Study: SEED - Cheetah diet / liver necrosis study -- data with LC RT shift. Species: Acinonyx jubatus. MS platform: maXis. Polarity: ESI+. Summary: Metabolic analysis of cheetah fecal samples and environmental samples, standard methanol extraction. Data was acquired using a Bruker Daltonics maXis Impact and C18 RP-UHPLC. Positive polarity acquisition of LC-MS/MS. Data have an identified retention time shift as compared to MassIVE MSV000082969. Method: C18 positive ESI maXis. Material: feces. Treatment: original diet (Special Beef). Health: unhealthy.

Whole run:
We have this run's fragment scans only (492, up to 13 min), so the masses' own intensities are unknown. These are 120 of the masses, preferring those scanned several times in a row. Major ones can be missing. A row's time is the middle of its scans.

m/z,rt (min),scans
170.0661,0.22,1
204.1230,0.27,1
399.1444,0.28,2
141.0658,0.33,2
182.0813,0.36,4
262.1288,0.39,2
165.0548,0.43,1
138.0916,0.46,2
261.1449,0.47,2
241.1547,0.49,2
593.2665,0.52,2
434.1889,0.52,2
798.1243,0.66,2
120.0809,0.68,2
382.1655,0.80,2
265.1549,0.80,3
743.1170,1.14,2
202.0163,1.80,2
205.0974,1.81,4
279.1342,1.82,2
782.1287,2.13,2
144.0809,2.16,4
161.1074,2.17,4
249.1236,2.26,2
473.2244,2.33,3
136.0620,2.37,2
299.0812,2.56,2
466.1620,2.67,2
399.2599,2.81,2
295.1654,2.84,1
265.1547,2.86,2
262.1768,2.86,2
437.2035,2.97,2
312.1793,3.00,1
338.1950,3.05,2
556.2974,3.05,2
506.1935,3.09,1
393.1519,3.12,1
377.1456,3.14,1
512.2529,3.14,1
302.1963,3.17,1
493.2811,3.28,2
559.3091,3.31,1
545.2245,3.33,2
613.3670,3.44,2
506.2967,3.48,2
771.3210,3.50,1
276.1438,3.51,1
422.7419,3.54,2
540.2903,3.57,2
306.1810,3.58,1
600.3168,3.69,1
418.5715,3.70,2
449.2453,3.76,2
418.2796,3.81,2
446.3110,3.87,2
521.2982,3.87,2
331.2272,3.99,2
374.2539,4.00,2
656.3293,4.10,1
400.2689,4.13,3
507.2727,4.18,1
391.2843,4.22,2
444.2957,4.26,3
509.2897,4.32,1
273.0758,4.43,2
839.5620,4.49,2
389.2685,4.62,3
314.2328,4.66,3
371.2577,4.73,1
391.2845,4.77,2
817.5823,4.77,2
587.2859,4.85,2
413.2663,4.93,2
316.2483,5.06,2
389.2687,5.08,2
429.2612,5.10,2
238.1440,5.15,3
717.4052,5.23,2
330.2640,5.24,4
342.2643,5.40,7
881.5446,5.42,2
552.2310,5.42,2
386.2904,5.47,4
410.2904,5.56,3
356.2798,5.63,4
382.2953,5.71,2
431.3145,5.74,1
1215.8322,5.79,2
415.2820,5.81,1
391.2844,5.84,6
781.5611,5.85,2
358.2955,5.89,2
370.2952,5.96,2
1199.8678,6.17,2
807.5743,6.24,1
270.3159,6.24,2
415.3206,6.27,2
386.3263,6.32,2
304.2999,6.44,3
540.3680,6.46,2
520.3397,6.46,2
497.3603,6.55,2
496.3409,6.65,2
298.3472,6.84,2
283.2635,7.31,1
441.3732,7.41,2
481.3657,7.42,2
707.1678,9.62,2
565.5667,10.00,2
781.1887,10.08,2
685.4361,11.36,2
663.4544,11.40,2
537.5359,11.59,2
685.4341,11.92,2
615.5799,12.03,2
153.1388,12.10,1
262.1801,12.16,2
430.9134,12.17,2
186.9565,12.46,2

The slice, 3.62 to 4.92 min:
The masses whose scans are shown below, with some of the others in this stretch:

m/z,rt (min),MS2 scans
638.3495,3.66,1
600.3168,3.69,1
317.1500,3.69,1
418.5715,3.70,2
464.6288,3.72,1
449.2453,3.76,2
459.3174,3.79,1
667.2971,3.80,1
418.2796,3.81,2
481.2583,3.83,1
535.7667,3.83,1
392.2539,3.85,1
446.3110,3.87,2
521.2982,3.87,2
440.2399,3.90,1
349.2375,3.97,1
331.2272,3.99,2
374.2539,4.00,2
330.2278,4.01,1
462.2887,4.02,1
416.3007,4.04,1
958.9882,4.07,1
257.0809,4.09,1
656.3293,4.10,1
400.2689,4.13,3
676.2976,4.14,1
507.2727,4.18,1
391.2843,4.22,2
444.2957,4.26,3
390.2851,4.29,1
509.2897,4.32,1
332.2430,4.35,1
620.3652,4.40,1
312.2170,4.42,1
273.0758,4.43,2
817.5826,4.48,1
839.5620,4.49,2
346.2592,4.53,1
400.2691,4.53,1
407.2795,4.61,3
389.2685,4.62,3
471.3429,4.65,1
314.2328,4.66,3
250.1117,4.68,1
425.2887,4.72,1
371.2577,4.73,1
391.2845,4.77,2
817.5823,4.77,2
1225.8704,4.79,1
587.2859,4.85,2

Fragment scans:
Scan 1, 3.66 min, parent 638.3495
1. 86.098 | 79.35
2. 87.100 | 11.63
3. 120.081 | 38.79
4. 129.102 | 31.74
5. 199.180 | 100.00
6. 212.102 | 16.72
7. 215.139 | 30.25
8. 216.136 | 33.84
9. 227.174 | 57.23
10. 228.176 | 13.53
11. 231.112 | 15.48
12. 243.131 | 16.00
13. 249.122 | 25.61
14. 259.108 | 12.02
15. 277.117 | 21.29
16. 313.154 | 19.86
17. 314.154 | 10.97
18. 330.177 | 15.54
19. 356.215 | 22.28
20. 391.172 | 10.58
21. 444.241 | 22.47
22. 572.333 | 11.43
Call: Ion formula probably C29H48N7O9+. This scan alone may not settle the call.
Fragment ions:
- 120.081: C8H10N+
- 129.102: C6H13N2O+
- 199.180: C11H23N2O+
- 212.102: C7H12N6O2+•
- 215.139: C10H19N2O3+
- 231.112: C13H15N2O2+
- 243.131: C6H19N4O6+
- 259.108: C14H15N2O3+
- 277.117: C12H15N5O3+•
- 313.154: C18H21N2O3+
- 314.154: C22H20NO+
- 356.215: C12H30N5O7+

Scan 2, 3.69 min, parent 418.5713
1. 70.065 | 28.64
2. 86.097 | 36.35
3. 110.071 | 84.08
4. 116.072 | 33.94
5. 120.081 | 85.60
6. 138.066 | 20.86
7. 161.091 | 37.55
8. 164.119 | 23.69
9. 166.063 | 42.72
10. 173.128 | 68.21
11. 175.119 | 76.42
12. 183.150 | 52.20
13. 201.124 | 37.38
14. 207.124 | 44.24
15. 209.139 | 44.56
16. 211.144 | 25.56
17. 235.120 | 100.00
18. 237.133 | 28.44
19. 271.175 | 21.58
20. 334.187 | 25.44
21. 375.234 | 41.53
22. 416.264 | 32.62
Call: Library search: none. Formula: undetermined. By mass alone: 173.128 C8H17N2O2+, 120.081 C8H10N+, 110.071 C5H8N3+, 86.097 C5H12N+, 70.065 C4H8N+. Possible markers: 120.081 (phenylalanine immonium), 110.071 (histidine immonium), 86.097 (leucine or isoleucine immonium).

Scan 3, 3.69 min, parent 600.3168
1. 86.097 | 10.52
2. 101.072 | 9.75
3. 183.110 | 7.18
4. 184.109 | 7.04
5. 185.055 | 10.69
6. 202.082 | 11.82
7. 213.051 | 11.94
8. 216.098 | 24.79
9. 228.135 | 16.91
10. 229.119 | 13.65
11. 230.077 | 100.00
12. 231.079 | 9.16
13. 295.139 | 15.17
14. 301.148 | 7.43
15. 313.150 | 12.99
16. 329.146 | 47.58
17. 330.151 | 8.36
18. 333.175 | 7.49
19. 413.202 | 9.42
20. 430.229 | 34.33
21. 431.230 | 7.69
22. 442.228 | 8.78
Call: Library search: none. Formula: undetermined. By mass alone: 101.072 C4H9N2O+, 86.097 C5H12N+.

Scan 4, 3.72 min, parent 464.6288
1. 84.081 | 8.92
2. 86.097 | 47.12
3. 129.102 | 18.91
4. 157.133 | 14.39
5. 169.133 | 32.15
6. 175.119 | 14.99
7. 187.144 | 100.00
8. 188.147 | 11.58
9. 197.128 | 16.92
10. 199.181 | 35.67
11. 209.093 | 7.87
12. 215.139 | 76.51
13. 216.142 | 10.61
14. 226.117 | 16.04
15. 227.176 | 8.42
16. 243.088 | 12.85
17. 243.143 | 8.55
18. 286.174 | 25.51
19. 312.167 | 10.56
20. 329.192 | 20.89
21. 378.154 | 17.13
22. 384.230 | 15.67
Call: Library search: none. Formula: undetermined. By mass alone: 86.097 C5H12N+, 84.081 C5H10N+. Possible markers: 86.097 (leucine or isoleucine immonium).

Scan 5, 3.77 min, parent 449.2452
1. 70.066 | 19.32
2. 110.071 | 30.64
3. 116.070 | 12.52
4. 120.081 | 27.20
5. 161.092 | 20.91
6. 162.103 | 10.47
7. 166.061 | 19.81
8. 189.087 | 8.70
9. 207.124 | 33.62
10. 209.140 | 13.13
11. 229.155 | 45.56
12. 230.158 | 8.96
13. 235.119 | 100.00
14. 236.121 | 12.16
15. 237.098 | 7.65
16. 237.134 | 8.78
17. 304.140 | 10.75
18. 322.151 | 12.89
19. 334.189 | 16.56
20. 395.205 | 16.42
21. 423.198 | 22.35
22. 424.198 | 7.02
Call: Likely magnesium adduct ion: MgC17H37N4O8+.

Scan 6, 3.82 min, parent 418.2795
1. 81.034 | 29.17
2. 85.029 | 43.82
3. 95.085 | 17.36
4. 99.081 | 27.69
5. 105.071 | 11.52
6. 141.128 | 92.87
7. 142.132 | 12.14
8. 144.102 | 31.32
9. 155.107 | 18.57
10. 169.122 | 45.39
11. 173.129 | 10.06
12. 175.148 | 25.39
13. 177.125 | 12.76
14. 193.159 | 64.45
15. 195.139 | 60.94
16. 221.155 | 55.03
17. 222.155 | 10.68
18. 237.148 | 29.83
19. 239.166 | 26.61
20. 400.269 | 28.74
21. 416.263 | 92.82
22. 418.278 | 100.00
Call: Likely formula C21H39NO7 ([M+H]+, ion C21H40NO7+). Class: Fatty Acyls.
Fragment ions:
- 81.034: C5H5O+
- 85.029: C4H5O2+
- 95.085: C7H11+
- 99.081: C6H11O+
- 105.071: C8H9+
- 141.128: C9H17O+
- 144.102: C7H14NO2+
- 155.107: C9H15O2+
- 169.122: C10H17O2+
- 175.148: C13H19+
- 193.159: C13H21O+
- 195.139: C12H19O2+
- 221.155: C14H21O2+
- 400.269: C21H38NO6+ loss of H2O
- 418.278: C21H40NO7+ precursor

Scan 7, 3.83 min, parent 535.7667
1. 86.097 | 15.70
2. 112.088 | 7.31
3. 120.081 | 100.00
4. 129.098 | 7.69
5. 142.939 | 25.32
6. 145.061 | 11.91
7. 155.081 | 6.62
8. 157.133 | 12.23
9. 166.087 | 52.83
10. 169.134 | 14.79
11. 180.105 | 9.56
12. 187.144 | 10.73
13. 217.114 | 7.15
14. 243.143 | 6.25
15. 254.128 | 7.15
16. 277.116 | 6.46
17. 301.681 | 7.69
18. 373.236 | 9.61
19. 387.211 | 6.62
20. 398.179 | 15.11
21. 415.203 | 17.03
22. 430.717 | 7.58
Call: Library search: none. Formula: undetermined. By mass alone: 169.134 C9H17N2O+, 145.061 C5H9N2O3+, 120.081 C8H10N+, 86.097 C5H12N+. Possible markers: 120.081 (phenylalanine immonium), 86.097 (leucine or isoleucine immonium).

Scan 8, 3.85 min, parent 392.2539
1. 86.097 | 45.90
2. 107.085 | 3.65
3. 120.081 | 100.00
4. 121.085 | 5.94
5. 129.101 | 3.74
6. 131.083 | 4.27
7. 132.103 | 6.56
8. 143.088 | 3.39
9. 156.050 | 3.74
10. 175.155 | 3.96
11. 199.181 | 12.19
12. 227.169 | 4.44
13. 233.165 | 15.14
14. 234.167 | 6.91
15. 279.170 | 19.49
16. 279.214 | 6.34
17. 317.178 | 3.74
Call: [M+H]+ of C21H33N3O4; a weak lead is Phe-Leu-Ile, CCC(C)C(NC(=O)C(CC(C)C)NC(=O)C(N)Cc1ccccc1)C(=O)O or something close to it. Class: Polypeptides.
Fragment ions:
- 86.097: C5H12N+
- 120.081: C8H10N+
- 131.083: C5H11N2O2+
- 132.103: C6H14NO2+
- 199.181: C11H23N2O+ loss of C10H11NO3
- 233.165: C14H21N2O+ loss of C7H13NO3
- 279.170: C15H23N2O3+ loss of C6H11NO

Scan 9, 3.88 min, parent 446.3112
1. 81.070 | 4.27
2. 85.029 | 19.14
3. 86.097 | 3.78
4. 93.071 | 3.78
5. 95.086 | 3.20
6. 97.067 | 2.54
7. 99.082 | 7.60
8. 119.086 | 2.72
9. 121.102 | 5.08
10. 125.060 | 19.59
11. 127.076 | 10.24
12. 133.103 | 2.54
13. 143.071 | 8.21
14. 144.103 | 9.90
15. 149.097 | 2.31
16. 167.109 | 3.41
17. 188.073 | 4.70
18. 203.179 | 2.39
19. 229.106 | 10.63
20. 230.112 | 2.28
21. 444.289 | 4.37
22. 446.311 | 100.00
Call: Likely formula C23H43NO7 ([M+H]+, ion C23H44NO7+).
Fragment ions:
- 81.070: C6H9+
- 85.029: C4H5O2+
- 86.097: C5H12N+
- 95.086: C7H11+
- 119.086: C9H11+
- 121.102: C9H13+
- 125.060: C7H9O2+
- 127.076: C7H11O2+
- 143.071: C7H11O3+
- 144.103: C7H14NO2+
- 149.097: C10H13O+
- 203.179: C15H23+
- 446.311: C23H44NO7+ precursor

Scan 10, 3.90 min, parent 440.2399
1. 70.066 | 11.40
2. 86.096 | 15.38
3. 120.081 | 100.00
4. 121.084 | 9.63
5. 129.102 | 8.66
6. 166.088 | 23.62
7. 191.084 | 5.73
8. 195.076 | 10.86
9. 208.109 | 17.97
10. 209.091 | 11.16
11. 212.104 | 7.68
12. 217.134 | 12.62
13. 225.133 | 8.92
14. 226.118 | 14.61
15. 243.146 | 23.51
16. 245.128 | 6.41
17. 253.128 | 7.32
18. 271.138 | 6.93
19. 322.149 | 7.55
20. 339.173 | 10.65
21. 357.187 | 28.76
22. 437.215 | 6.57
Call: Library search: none. Formula: undetermined. By mass alone: 120.081 C8H10N+, 70.066 C4H8N+. Possible markers: 120.081 (phenylalanine immonium).

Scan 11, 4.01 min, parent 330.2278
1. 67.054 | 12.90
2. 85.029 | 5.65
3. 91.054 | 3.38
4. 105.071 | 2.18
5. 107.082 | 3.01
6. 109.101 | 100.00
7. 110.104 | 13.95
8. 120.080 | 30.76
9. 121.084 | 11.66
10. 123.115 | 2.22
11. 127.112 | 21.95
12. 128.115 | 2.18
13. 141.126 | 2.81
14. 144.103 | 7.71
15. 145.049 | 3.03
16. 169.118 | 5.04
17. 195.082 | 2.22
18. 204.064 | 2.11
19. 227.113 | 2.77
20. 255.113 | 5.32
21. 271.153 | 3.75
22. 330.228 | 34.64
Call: The ion is C17H32NO5+. This scan alone may not settle the call.
Fragment ions:
- 67.054: C5H7+
- 85.029: C4H5O2+
- 109.101: C8H13+
- 127.112: C8H15O+
- 144.103: C7H14NO2+ loss of C10H18O3
- 330.228: C17H32NO5+ precursor

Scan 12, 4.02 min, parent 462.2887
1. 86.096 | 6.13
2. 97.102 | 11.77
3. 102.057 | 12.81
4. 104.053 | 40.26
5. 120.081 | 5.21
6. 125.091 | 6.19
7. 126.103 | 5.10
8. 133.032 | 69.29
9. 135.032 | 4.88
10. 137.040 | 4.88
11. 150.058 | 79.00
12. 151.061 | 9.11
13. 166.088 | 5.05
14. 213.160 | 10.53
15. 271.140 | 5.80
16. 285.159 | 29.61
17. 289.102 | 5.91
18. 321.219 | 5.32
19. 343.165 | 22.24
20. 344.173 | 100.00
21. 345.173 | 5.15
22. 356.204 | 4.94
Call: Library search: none. Formula: undetermined. By mass alone: 126.103 C6H12N3+, 120.081 C8H10N+, 86.096 C5H12N+.

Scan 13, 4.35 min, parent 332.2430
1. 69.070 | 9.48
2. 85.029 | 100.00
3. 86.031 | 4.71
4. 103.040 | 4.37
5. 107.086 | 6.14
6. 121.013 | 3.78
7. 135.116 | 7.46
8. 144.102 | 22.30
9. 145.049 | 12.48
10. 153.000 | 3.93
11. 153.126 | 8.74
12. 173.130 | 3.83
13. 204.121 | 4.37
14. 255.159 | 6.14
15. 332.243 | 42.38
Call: Level 3: CAR 10:0;O | C17H33NO5 | [M+H]+.
Fragment ions:
- 69.070: C5H9+
- 85.029: C4H5O2+
- 107.086: C8H11+
- 135.116: C10H15+
- 144.102: C7H14NO2+ loss of C10H20O3
- 145.049: C6H9O4+ loss of C11H25NO
- 255.159: C14H23O4+
- 332.243: C17H34NO5+ precursor

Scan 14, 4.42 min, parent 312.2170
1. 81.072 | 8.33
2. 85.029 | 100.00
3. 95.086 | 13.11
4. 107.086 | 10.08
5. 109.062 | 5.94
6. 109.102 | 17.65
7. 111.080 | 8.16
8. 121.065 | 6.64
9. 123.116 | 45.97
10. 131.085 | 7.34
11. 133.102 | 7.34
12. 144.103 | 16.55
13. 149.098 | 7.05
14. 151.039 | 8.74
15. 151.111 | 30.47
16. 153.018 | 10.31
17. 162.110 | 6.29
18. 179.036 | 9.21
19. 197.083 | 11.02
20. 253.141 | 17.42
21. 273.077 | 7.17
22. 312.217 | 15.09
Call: Likely formula C17H29NO4 ([M+H]+, ion C17H30NO4+). Class: Fatty Acyls.
Fragment ions:
- 85.029: C4H5O2+
- 95.086: C7H11+
- 107.086: C8H11+
- 109.102: C8H13+
- 111.080: C7H11O+
- 121.065: C8H9O+ loss of C9H21NO3
- 123.116: C9H15+ loss of C8H15NO4
- 131.085: C10H11+
- 133.102: C10H13+ loss of C7H17NO4
- 144.103: C7H14NO2+ loss of C10H16O2
- 151.039: C8H7O3+
- 151.111: C10H15O+ loss of C7H15NO3
- 153.018: C7H5O4+
- 312.217: C17H30NO4+ precursor

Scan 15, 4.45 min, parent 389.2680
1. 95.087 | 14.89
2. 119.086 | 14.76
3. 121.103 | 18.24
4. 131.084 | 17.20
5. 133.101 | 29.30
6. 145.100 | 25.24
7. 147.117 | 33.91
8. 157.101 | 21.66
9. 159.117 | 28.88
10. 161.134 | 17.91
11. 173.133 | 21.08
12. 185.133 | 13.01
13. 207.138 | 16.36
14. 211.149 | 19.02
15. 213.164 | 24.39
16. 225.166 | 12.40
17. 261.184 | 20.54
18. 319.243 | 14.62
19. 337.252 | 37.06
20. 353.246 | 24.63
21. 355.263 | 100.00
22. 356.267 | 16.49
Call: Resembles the [M+H-H2O]+ spectrum of 3a,4b,7a-trihydroxy-5b-cholanoic acid (CC(CCC(=O)O)C1CCC2C3C(O)CC4C(O)C(O)CCC4(C)C3CCC12C, m/z 391.2843); the precursor differs by -H2. That gives C24H37O4+. The scaffold is a hypothesis.
Fragment ions:
- 95.087: C7H11+
- 119.086: C9H11+
- 133.101: C10H13+
- 145.100: C11H13+
- 147.117: C11H15+
- 157.101: C12H13+
- 159.117: C12H15+
- 173.133: C13H17+
- 185.133: C14H17+
- 211.149: C16H19+ loss of C8H18O4
- 213.164: C16H21+ loss of C8H16O4

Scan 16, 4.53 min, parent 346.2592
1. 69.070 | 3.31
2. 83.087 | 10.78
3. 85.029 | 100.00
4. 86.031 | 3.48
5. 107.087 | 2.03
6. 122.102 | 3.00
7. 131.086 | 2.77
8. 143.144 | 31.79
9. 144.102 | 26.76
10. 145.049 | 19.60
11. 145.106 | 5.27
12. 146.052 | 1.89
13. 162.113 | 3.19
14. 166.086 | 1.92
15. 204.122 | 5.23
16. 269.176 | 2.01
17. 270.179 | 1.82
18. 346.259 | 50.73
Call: [M+H]+ of CAR 11:0;O, C18H35NO5 (rule-based lipid annotation).
Fragment ions:
- 85.029: C4H5O2+
- 143.144: C9H19O+
- 144.102: C7H14NO2+
- 145.049: C6H9O4+
- 346.259: C18H36NO5+ precursor

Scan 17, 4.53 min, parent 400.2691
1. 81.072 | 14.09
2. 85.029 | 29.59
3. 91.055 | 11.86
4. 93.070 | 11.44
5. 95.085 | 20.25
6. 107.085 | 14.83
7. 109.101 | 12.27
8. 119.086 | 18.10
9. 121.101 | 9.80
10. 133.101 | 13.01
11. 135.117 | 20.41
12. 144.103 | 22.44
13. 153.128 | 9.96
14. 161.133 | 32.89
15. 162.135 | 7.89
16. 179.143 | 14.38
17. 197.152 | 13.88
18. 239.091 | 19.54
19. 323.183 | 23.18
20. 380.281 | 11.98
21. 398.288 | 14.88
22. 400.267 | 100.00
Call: CAR 14:2;O2, C21H37NO6, [M+H]+; acylcarnitine by its class-specific fragments.
Fragment ions:
- 85.029: C4H5O2+
- 91.055: C7H7+
- 93.070: C7H9+
- 95.085: C7H11+
- 107.085: C8H11+
- 109.101: C8H13+
- 119.086: C9H11+
- 121.101: C9H13+
- 133.101: C10H13+
- 135.117: C10H15+
- 144.103: C7H14NO2+
- 153.128: C10H17O+
- 161.133: C12H17+
- 179.143: C12H19O+
- 400.267: C21H38NO6+ precursor

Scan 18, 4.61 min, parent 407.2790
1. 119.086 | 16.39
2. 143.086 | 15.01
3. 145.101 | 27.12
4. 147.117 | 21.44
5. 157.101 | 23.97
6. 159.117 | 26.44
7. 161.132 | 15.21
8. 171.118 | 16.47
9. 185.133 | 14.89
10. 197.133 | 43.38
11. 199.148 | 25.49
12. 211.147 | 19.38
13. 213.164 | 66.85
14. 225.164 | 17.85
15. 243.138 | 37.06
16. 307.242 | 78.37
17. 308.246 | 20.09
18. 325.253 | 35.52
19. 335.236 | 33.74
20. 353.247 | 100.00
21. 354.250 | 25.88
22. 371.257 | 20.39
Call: C24H38O5, seen as [M+H]+. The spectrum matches 3-alpha-7-beta-12-keto, CC(CCC(=O)O)C1CCC2C3C(O)CC4CC(O)CCC4(C)C3CC(=O)C12C (MSI level 2).
Fragment ions:
- 119.086: C9H11+
- 143.086: C11H11+
- 145.101: C11H13+
- 147.117: C11H15+
- 157.101: C12H13+
- 159.117: C12H15+
- 161.132: C12H17+
- 171.118: C13H15+
- 185.133: C14H17+
- 197.133: C15H17+
- 199.148: C15H19+
- 211.147: C16H19+
- 213.164: C16H21+ loss of C8H18O5
- 307.242: C23H31+
- 325.253: C23H33O+
- 335.236: C24H31O+
- 353.247: C24H33O2+ loss of 3 H2O

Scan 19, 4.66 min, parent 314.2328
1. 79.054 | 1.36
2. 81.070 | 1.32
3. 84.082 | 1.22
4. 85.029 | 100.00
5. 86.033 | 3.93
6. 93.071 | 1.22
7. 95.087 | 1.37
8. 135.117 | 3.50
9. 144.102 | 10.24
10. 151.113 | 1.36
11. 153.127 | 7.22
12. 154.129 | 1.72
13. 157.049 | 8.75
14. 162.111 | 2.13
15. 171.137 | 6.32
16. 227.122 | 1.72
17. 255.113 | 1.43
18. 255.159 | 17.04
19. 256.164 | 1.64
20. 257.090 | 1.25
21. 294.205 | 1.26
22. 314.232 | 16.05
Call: Lipid: CAR 10:1 (C17H31NO4, [M+H]+).
Fragment ions:
- 85.029: C4H5O2+
- 144.102: C7H14NO2+ loss of C10H18O2
- 153.127: C10H17O+ loss of C7H15NO3
- 157.049: C7H9O4+ loss of C10H23N
- 255.159: C14H23O4+ loss of C3H9N
- 314.232: C17H32NO4+ precursor

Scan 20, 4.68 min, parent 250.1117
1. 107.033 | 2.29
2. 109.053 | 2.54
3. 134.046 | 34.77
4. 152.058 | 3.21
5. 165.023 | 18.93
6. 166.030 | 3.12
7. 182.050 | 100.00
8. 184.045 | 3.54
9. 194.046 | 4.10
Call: Likely formula C11H15N5S ([M+H]+, ion C11H16N5S+). Class: Imidazopyrimidines.
Fragment ions:
- 134.046: C5H4N5+ loss of C6H12S
- 165.023: C6H5N4S+ loss of C5H11N
- 182.050: C6H8N5S+ loss of C5H8
Possible structures for C11H15N5S [M+H]+ (probability):
- N-(3-methylbut-2-enyl)-2-methylsulfanyl-7H-purin-6-amine, CSc1nc(NCC=C(C)C)c2[nH]cnc2n1, p=34%
- none of these, p=66%

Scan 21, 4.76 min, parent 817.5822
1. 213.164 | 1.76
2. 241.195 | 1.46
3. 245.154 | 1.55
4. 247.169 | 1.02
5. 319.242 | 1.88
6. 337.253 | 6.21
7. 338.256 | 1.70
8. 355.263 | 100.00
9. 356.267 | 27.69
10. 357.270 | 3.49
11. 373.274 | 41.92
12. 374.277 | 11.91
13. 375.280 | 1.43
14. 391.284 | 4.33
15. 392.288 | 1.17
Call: The ion is C48H81O10+. Class: Steroids and steroid derivatives.
Fragment ions:
- 337.253: C24H33O+
- 355.263: C24H35O2+
- 373.274: C24H37O3+
- 391.284: C24H39O4+

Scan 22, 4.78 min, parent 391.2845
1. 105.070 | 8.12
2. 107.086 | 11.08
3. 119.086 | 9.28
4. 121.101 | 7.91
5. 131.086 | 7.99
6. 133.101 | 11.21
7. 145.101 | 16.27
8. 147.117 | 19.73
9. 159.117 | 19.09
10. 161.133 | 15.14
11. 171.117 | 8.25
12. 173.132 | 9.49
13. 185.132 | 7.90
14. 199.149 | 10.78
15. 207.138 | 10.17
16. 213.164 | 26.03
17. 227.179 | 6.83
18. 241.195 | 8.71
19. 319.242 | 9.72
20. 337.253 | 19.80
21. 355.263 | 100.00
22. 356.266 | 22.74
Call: The ion is C24H39O4+.
Fragment ions:
- 105.070: C8H9+
- 107.086: C8H11+
- 119.086: C9H11+
- 121.101: C9H13+
- 131.086: C10H11+
- 133.101: C10H13+
- 145.101: C11H13+
- 147.117: C11H15+
- 159.117: C12H15+
- 161.133: C12H17+
- 171.117: C13H15+
- 173.132: C13H17+
- 185.132: C14H17+
- 199.149: C15H19+ loss of C9H20O4
- 207.138: C13H19O2+ loss of C11H20O2
- 213.164: C16H21+ loss of C8H18O4
- 227.179: C17H23+ loss of C7H16O4
- 241.195: C18H25+ loss of C6H14O4
- 319.242: C24H31+
- 337.253: C24H33O+ loss of 3 H2O
- 355.263: C24H35O2+ loss of 2 H2O

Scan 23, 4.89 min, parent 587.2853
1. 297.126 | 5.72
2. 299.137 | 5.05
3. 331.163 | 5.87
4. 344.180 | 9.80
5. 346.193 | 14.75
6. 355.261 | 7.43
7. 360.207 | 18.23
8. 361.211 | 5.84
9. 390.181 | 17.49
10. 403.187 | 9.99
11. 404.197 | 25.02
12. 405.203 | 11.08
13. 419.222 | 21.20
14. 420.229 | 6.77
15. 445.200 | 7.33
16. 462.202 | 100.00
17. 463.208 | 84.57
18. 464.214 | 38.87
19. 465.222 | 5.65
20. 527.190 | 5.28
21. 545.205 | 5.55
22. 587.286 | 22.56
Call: Likely formula C33H38N4O6 ([M+H]+, ion C33H39N4O6+).
Fragment ions:
- 331.163: C13H23N4O6+
- 346.193: C22H24N3O+
- 360.207: C23H26N3O+
- 390.181: C23H24N3O3+ loss of C10H15NO3
- 403.187: C21H27N2O6+ loss of C12H12N2
- 404.197: C24H26N3O3+ loss of C9H13NO3
- 419.222: C27H31O4+ loss of C6H8N4O2
- 420.229: C25H30N3O3+ loss of C8H9NO3
- 445.200: C28H29O5+ loss of C5H10N4O
- 462.202: C26H28N3O5+ loss of C7H11NO
- 587.286: C33H39N4O6+ precursor
Possible structures for C33H38N4O6 [M+H]+ (probability):
- C=CC1=C(C)C(=O)NC1=CC1=NC(=Cc2[nH]c(CC3NC(=O)C(CC)=C3C)c(C)c2CCC(=O)O)C(CCC(=O)O)=C1C (in silico), p=12%
- none of these, p=88%

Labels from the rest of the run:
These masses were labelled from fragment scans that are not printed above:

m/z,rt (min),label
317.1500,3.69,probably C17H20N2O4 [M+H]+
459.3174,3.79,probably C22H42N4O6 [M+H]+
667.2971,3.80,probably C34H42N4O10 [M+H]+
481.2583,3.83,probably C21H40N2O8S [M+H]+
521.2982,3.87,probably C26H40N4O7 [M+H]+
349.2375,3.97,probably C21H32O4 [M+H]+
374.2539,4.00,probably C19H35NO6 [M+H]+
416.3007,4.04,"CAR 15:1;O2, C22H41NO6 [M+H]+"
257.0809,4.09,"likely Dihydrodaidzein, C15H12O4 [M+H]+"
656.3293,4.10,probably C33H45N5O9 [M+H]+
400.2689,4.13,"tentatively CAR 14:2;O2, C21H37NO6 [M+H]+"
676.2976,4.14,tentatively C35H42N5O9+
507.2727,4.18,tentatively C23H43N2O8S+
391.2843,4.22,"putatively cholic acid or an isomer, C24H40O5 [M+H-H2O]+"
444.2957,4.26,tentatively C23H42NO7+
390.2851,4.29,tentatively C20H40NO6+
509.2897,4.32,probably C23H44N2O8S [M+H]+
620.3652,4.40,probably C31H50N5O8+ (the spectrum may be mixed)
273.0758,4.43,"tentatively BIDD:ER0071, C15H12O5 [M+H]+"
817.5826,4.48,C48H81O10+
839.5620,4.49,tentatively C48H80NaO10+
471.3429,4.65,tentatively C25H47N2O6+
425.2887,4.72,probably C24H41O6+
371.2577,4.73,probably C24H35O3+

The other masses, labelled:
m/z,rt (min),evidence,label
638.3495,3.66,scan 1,tentatively C29H48N7O9+
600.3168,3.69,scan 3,unknown
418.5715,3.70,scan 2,unknown
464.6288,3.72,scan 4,unknown
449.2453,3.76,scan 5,probably a magnesium adduct ion
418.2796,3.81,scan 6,probably C21H39NO7 [M+H]+
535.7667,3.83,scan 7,unknown
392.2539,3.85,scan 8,"tentatively Phe-Leu-Ile or an isomer, C21H33N3O4 [M+H]+"
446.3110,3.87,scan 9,probably C23H43NO7 [M+H]+
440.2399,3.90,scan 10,unknown
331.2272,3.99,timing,probably [M+H-H2O]+ of the molecule that gives 349.2375 (C21H32O4)
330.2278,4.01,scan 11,probably C17H32NO5+
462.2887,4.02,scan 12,unknown
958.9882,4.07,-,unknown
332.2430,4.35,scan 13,"CAR 10:0;O, C17H33NO5 [M+H]+"
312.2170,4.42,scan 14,probably C17H29NO4 [M+H]+
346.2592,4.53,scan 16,"CAR 11:0;O, C18H35NO5 [M+H]+"
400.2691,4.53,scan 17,"CAR 14:2;O2, C21H37NO6 [M+H]+"
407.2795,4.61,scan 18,"putatively 3-alpha-7-beta-12-keto, C24H38O5 [M+H]+"
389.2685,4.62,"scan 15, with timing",probably [M+H-H2O]+ of the molecule that gives 407.2795 (putatively 3-alpha-7-beta-12-keto)
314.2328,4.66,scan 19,"CAR 10:1, C17H31NO4 [M+H]+"
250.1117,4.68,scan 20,probably C11H15N5S [M+H]+
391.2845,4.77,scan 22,C24H39O4+
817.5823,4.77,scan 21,C48H81O10+
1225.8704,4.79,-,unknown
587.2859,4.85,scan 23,probably C33H38N4O6 [M+H]+

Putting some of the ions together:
- At 3.97 min, 2 masses probably come from one molecule, C21H32O4: 349.2375 [M+H]+ and 331.2272 [M+H-H2O]+.
- At 4.61 min, 2 masses probably come from one molecule, putatively 3-alpha-7-beta-12-keto (C24H38O5): 407.2795 [M+H]+ and 389.2685 [M+H-H2O]+.